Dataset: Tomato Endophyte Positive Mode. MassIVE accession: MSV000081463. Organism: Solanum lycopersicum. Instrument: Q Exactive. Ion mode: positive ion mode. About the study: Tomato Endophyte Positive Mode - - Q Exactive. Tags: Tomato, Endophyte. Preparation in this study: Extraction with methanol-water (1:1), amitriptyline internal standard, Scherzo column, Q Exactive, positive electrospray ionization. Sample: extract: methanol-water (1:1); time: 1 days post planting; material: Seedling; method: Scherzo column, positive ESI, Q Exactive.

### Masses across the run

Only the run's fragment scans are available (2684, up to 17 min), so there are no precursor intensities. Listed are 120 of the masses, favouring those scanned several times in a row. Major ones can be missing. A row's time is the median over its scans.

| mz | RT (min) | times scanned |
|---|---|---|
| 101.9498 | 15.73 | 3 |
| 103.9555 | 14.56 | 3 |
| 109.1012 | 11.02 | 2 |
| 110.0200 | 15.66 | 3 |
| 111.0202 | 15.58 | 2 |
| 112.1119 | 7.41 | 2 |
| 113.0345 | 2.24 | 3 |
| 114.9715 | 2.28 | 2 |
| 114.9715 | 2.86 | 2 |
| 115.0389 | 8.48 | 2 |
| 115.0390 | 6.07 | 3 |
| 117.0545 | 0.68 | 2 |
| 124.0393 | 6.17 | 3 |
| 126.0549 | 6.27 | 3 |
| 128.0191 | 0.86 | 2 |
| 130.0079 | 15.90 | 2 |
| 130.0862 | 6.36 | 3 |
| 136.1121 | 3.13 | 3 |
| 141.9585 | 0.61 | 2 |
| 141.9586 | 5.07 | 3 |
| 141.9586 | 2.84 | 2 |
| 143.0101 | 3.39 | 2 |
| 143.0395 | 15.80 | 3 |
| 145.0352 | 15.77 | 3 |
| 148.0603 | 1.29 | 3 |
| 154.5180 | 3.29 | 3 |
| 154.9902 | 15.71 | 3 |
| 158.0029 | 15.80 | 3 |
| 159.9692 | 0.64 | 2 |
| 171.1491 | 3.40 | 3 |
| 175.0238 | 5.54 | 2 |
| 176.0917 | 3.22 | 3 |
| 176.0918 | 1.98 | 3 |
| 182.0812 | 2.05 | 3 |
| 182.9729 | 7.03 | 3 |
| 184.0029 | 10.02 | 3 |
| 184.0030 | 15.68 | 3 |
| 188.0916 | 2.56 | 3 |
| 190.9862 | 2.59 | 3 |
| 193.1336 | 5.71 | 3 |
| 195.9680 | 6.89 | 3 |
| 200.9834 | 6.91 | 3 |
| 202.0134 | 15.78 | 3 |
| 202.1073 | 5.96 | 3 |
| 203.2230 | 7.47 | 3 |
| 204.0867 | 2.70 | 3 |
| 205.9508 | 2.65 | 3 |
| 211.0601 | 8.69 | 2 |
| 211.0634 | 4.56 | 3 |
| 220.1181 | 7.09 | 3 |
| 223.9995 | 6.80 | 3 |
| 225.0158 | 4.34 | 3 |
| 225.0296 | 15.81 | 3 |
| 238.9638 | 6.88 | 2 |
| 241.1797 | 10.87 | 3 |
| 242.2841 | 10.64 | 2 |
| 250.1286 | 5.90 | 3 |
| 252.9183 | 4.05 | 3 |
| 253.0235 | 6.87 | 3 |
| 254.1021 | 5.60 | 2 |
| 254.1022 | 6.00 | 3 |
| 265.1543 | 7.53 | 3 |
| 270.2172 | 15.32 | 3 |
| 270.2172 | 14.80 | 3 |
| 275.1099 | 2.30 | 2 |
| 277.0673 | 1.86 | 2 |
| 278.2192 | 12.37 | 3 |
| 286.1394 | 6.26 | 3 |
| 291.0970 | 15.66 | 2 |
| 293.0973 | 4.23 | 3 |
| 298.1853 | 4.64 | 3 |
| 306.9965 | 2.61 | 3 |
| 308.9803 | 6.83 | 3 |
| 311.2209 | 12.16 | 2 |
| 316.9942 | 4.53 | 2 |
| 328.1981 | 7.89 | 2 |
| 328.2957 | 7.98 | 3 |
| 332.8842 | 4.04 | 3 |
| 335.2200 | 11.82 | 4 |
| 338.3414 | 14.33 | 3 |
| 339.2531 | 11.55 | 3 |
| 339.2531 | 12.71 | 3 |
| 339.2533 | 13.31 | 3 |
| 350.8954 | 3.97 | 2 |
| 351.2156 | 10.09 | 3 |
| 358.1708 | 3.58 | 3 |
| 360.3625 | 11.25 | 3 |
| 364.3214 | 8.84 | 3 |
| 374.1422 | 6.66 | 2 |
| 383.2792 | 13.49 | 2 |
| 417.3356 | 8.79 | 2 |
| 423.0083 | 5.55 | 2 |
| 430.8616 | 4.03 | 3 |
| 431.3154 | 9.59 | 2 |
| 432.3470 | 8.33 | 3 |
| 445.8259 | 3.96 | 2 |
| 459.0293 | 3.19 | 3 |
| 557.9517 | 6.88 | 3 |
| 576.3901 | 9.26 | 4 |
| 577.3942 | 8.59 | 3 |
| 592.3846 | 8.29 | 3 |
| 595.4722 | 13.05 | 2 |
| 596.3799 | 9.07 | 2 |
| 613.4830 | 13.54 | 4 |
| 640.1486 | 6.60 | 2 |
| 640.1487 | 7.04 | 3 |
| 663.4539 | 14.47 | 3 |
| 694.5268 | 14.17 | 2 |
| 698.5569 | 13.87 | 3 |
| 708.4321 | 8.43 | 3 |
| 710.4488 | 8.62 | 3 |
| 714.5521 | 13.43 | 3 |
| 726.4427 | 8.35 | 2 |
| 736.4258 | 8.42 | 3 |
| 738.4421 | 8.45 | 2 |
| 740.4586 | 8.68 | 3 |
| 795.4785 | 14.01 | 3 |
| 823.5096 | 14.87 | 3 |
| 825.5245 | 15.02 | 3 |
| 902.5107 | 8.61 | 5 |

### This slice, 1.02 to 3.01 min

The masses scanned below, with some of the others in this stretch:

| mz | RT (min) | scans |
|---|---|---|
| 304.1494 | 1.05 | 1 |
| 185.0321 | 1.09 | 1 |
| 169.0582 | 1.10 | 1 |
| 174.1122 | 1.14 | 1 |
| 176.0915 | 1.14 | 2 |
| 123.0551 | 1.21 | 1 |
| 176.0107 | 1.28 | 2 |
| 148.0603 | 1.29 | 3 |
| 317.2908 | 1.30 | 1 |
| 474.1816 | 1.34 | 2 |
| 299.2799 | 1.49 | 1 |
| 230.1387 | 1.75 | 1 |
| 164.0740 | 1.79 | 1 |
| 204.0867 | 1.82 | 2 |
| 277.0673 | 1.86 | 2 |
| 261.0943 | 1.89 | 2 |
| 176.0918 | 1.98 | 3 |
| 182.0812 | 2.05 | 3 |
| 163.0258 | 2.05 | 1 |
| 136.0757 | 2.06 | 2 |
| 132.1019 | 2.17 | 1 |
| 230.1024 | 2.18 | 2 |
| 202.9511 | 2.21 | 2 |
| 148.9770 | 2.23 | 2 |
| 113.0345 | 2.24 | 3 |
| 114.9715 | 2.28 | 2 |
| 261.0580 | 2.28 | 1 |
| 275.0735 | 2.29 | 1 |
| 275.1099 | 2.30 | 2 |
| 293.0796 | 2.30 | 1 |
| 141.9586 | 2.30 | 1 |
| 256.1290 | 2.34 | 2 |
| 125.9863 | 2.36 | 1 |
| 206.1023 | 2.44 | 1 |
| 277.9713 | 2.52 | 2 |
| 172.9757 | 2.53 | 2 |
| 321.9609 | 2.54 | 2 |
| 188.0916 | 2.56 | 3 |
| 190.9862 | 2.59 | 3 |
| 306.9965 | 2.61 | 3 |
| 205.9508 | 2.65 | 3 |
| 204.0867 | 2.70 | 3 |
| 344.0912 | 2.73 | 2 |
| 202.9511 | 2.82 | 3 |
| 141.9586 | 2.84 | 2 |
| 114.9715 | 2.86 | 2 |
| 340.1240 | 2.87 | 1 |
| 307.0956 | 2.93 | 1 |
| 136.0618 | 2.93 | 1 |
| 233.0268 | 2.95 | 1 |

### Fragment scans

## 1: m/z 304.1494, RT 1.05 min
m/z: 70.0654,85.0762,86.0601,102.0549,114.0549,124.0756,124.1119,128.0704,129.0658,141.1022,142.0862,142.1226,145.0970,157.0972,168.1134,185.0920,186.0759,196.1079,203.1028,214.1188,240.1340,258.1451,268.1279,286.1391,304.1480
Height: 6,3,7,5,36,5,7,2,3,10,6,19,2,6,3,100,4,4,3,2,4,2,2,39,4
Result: Level 3: related to the [M+H]+ ion of Deoxymugineic acid (DMA), O=C(O)C(O)CCNC(CCN1CCC1C(=O)O)C(=O)O, with +HN -O (-0.9840 Da). Formula C12H21N3O6, [M+H]+. Reads as O replaced by NH (such as acid to amide). The formula is firmer than the structure.
Fragment ions:
304.1480: C12H22N3O6+ (precursor)
286.1391: C12H20N3O5+ loss of H2O
258.1451: C11H20N3O4+ loss of CH2O2
240.1340: C11H18N3O3+ loss of CH2O2 + H2O
214.1188: C9H16N3O3+ loss of C3H6O3
203.1028: C8H15N2O4+ loss of C4H7NO2
196.1079: C9H14N3O2+ loss of C3H8O4
186.0759: C8H12NO4+ loss of C4H10N2O2
185.0920: C8H13N2O3+ loss of C4H9NO3
168.1134: C8H14N3O+ loss of C4H8O5
157.0972: C7H13N2O2+ loss of C5H9NO4
145.0970: C6H13N2O2+ loss of C6H9NO4
142.0862: C7H12NO2+ loss of C5H10N2O4
141.1022: C7H13N2O+ loss of C5H9NO5
129.0658: C5H9N2O2+ loss of C7H13NO4
128.0704: C6H10NO2+ loss of C6H12N2O4
114.0549: C5H8NO2+ loss of C7H14N2O4
102.0549: C4H8NO2+
86.0601: C4H8NO+
85.0762: C4H9N2+
70.0654: C4H8N+

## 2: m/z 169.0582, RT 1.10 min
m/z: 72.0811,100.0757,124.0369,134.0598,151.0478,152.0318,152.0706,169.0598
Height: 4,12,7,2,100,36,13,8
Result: Best structure, with high confidence: Glutamine, NC(=O)CCC(N)C(=O)O (C5H10N2O3, [M+Na]+).
Fragment ions:
169.0598: C5H10N2NaO3+ (precursor)
152.0318: C5H7NNaO3+ loss of NH3
151.0478: C5H8N2NaO2+ loss of H2O
124.0369: C4H7NNaO2+ loss of CH3NO
100.0757: C5H10NO+ loss of NNaO2
72.0811: C4H10N+ loss of CNNaO3
Ranked candidates for C5H10N2O3 [M+Na]+:
91% Glutamine, NC(=O)CCC(N)C(=O)O
9% none of these

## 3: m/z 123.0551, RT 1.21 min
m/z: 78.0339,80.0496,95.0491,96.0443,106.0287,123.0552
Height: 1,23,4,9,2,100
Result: Ion formula C6H7N2O+; adduct and structure open.
Fragment ions:
123.0552: C6H7N2O+ (precursor)
106.0287: C6H4NO+ loss of NH3
96.0443: C5H6NO+ loss of HCN
80.0496: C5H6N+ loss of HNCO

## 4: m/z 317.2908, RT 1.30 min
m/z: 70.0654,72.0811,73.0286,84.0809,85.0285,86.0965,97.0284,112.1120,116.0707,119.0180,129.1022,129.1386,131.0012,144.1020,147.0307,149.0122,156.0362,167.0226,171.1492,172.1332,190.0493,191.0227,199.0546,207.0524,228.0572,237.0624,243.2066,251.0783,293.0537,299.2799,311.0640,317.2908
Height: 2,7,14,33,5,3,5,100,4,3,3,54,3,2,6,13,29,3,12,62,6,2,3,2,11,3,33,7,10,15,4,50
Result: Ion C16H37N4O2+, likely [M+H]+ of C16H36N4O2; structure open.
Fragment ions:
317.2908: C16H37N4O2+ (precursor)
299.2799: C16H35N4O+ loss of H2O
243.2066: C13H27N2O2+ loss of C3H10N2
172.1332: C9H18NO2+ loss of C7H19N3
171.1492: C9H19N2O+ loss of C7H18N2O
129.1386: C7H17N2+ loss of C9H20N2O2
116.0707: C5H10NO2+
112.1120: C7H14N+
97.0284: C5H5O2+
85.0285: C4H5O2+
84.0809: C5H10N+
73.0286: C3H5O2+
72.0811: C4H10N+
Ranked candidates for C16H36N4O2 [M+H]+:
12% NCCCNCCCCNCCCNC(=O)CCCCCO (in silico)
5% CC(C)CC(O)C(=O)NCCCNCCCCNCCCN (in silico)
83% none of these

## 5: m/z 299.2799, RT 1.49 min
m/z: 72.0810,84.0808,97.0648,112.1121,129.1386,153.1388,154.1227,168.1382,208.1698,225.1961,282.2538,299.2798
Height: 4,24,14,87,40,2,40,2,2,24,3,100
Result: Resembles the [M+H]+ spectrum of N1-acetylspermine (CC(=O)NCCCNCCCCNCCCN, m/z 245.2336); the precursor differs by +C4H6. That gives C16H34N4O ([M+H]+). Treat the relationship as a lead only.
Fragment ions:
299.2798: C16H35N4O+ (precursor)
225.1961: C13H25N2O+ loss of C3H10N2
154.1227: C9H16NO+ loss of C7H19N3
153.1388: C9H17N2+ loss of C7H18N2O
129.1386: C7H17N2+ loss of C9H18N2O
112.1121: C7H14N+ loss of C9H21N3O
84.0808: C5H10N+
72.0810: C4H10N+

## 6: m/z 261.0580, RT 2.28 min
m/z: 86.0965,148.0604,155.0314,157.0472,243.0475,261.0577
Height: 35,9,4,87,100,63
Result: Losses from the precursor: H2O to 243.0475.

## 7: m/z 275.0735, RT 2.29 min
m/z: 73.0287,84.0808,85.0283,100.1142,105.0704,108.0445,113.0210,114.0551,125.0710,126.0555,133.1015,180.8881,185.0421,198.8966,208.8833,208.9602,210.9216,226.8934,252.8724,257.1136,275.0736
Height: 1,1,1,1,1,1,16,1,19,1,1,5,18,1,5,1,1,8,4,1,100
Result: Ion formula C9H16NaO8+; adduct and structure open. A better scan would help confirm this.

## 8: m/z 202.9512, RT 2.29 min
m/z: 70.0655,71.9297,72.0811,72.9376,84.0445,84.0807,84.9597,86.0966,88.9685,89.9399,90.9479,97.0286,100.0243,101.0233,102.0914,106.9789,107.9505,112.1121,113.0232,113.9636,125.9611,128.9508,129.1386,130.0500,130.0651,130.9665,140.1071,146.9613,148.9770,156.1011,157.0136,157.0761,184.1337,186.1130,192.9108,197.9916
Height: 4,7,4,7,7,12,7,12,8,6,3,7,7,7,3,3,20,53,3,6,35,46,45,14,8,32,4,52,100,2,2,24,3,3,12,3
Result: Likely iron adduct ion: FeC4H5NO5+.

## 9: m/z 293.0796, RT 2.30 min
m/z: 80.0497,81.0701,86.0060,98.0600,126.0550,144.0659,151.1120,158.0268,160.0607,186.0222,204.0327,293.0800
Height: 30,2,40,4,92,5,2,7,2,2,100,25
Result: Ion C10H17N2O6S+, likely [M+H]+ of C10H16N2O6S; structure open. Class: Carboxylic acids and derivatives.
Fragment ions:
293.0800: C10H17N2O6S+ (precursor)
204.0327: C7H10NO4S+ loss of C3H7NO2
158.0268: C6H8NO2S+ loss of C4H9NO4
144.0659: C6H10NO3+ loss of C4H7NO3S
126.0550: C6H8NO2+ loss of C4H9NO4S
86.0060: C3H4NS+
80.0497: C5H6N+
Ranked candidates for C10H16N2O6S [M+H]+:
16% NC(CSC1CC(C(=O)O)NC(C(=O)O)C1)C(=O)O (in silico)
4% NC(CSC1CC(C(=O)O)NCC1C(=O)O)C(=O)O (in silico)
80% none of these

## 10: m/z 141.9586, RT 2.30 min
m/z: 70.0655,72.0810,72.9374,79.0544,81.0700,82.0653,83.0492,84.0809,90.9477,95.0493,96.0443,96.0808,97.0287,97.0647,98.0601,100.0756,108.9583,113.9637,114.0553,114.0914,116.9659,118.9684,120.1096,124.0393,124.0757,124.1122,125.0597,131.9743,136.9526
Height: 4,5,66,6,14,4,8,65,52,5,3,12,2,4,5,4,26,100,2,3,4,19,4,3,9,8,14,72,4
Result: Reads as inorganic or metal-containing ion.

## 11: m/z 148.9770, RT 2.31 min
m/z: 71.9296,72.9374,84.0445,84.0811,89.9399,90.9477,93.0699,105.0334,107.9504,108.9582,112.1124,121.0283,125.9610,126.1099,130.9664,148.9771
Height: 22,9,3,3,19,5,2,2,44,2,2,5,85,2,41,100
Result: Likely iron adduct ion: FeC2H7NO3+.

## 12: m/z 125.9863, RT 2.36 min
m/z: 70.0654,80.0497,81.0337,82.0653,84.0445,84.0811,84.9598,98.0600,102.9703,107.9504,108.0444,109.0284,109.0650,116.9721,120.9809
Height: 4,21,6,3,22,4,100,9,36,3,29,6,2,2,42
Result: Likely calcium adduct ion: CaC3H4NO2+.

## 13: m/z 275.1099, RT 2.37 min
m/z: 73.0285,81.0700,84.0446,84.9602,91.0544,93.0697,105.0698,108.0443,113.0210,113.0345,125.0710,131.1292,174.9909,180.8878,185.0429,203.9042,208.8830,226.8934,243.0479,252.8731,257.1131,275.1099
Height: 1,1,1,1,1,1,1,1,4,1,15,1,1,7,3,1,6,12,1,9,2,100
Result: Ion formula C10H20NaO7+; adduct and structure open. A better scan would help confirm this.

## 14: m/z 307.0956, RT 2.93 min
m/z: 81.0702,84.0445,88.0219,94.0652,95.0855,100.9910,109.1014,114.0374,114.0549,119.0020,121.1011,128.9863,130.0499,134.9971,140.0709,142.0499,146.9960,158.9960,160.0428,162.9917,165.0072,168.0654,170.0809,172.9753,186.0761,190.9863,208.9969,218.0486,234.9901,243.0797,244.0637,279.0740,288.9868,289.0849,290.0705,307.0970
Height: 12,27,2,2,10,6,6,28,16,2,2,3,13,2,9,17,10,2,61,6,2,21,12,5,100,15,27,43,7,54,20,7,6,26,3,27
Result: Best ion formula, uncertain: C11H19N2O6S+.
Fragment ions:
307.0970: C11H19N2O6S+ (precursor)
289.0849: C11H17N2O5S+ loss of H2O
244.0637: C10H14NO4S+ loss of CH5NO2
243.0797: C10H15N2O3S+ loss of CH2O2 + H2O
218.0486: C8H12NO4S+ loss of C3H7NO2
186.0761: C8H12NO4+ loss of C3H7NO2S
170.0809: C8H12NO3+ loss of C3H7NO3S
168.0654: C8H10NO3+ loss of C3H9NO3S
160.0428: C6H10NO2S+ loss of C5H9NO4
142.0499: C6H8NO3+ loss of C5H11NO3S
140.0709: C7H10NO2+ loss of C4H9NO4S
130.0499: C5H8NO3+ loss of C6H11NO3S
114.0549: C5H8NO2+ loss of C6H11NO4S
114.0374: C5H8NS+ loss of C6H11NO6
109.1014: C8H13+ loss of C3H6N2O6S
95.0855: C7H11+
84.0445: C4H6NO+
81.0702: C6H9+

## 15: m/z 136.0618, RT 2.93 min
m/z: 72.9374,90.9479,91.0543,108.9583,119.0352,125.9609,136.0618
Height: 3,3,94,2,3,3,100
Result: Ion formula C5H6N5+; adduct and structure open.

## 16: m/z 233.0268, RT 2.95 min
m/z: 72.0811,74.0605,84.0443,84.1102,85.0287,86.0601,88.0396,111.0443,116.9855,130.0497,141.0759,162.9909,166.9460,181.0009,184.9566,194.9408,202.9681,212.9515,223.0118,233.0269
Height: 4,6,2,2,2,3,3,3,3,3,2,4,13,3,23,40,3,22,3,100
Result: Best ion formula, uncertain: C6H10NaO8+. A better scan would help confirm this.

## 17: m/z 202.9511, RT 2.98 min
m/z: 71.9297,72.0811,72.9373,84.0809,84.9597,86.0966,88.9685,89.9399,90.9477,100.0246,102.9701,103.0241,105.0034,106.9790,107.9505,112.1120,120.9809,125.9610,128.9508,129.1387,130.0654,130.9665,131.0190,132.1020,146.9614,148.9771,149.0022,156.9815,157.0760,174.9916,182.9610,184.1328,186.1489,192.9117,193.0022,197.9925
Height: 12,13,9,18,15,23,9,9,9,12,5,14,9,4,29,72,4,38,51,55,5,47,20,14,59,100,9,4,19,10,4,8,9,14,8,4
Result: Likely iron adduct ion: FeC4H5NO5+.

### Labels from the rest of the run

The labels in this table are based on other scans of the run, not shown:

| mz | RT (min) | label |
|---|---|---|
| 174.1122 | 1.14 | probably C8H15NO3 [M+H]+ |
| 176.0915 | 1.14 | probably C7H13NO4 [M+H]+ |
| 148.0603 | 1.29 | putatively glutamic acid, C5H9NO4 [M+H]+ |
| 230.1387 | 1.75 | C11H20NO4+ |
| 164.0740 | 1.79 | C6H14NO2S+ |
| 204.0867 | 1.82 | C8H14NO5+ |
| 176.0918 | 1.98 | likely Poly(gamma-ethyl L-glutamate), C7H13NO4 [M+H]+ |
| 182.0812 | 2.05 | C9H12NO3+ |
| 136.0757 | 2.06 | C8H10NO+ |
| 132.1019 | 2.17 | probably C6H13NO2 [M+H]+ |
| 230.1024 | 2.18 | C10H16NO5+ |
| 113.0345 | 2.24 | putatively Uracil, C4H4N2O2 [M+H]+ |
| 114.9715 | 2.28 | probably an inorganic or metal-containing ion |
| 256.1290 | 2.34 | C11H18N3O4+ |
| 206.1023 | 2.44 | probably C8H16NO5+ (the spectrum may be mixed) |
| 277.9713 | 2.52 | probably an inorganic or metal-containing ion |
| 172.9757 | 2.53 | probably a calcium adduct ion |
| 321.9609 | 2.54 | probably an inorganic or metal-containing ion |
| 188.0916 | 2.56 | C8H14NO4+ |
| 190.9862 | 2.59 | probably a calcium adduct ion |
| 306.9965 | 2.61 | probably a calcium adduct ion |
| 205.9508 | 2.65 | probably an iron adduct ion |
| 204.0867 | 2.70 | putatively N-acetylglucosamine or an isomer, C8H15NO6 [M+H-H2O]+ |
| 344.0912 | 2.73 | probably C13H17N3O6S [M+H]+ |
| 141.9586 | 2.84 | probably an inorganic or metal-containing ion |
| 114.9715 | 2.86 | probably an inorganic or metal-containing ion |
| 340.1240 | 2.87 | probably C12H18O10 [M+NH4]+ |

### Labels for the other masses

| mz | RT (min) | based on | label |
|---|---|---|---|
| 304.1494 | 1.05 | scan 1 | probably C12H21N3O6 [M+H]+ |
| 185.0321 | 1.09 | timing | probably [M+K]+ of the molecule that gives 169.0582 (Glutamine) |
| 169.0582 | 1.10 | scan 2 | Glutamine, C5H10N2O3 [M+Na]+ |
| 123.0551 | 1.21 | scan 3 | C6H7N2O+ |
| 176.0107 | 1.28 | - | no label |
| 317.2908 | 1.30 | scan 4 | probably C16H36N4O2 [M+H]+ |
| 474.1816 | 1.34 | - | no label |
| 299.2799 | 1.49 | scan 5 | probably C16H34N4O [M+H]+ |
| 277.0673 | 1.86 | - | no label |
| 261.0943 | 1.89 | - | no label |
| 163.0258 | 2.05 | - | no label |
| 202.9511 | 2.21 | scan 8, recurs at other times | probably an iron adduct ion (perhaps background, or a peak's tail) |
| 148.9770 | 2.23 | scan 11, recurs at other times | probably an iron adduct ion (perhaps background, or a peak's tail) |
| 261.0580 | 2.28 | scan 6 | no label |
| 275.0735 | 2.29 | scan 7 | probably C9H16NaO8+ |
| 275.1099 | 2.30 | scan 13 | probably C10H20NaO7+ |
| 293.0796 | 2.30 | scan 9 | probably C10H16N2O6S [M+H]+ |
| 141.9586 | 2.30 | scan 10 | probably an inorganic or metal-containing ion |
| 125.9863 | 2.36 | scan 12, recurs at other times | probably a calcium adduct ion (perhaps background, or a peak's tail) |
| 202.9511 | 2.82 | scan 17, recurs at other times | probably an iron adduct ion (perhaps background, or a peak's tail) |
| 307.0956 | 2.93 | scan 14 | tentatively C11H19N2O6S+ |
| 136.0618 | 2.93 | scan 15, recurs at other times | probably C5H6N5+ (perhaps background, or a peak's tail) |
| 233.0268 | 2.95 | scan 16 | tentatively C6H10NaO8+ |

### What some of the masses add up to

- At 1.10 min, 2 masses probably come from one molecule, Glutamine (C5H10N2O3): 169.0582 [M+Na]+ and 185.0321 [M+K]+.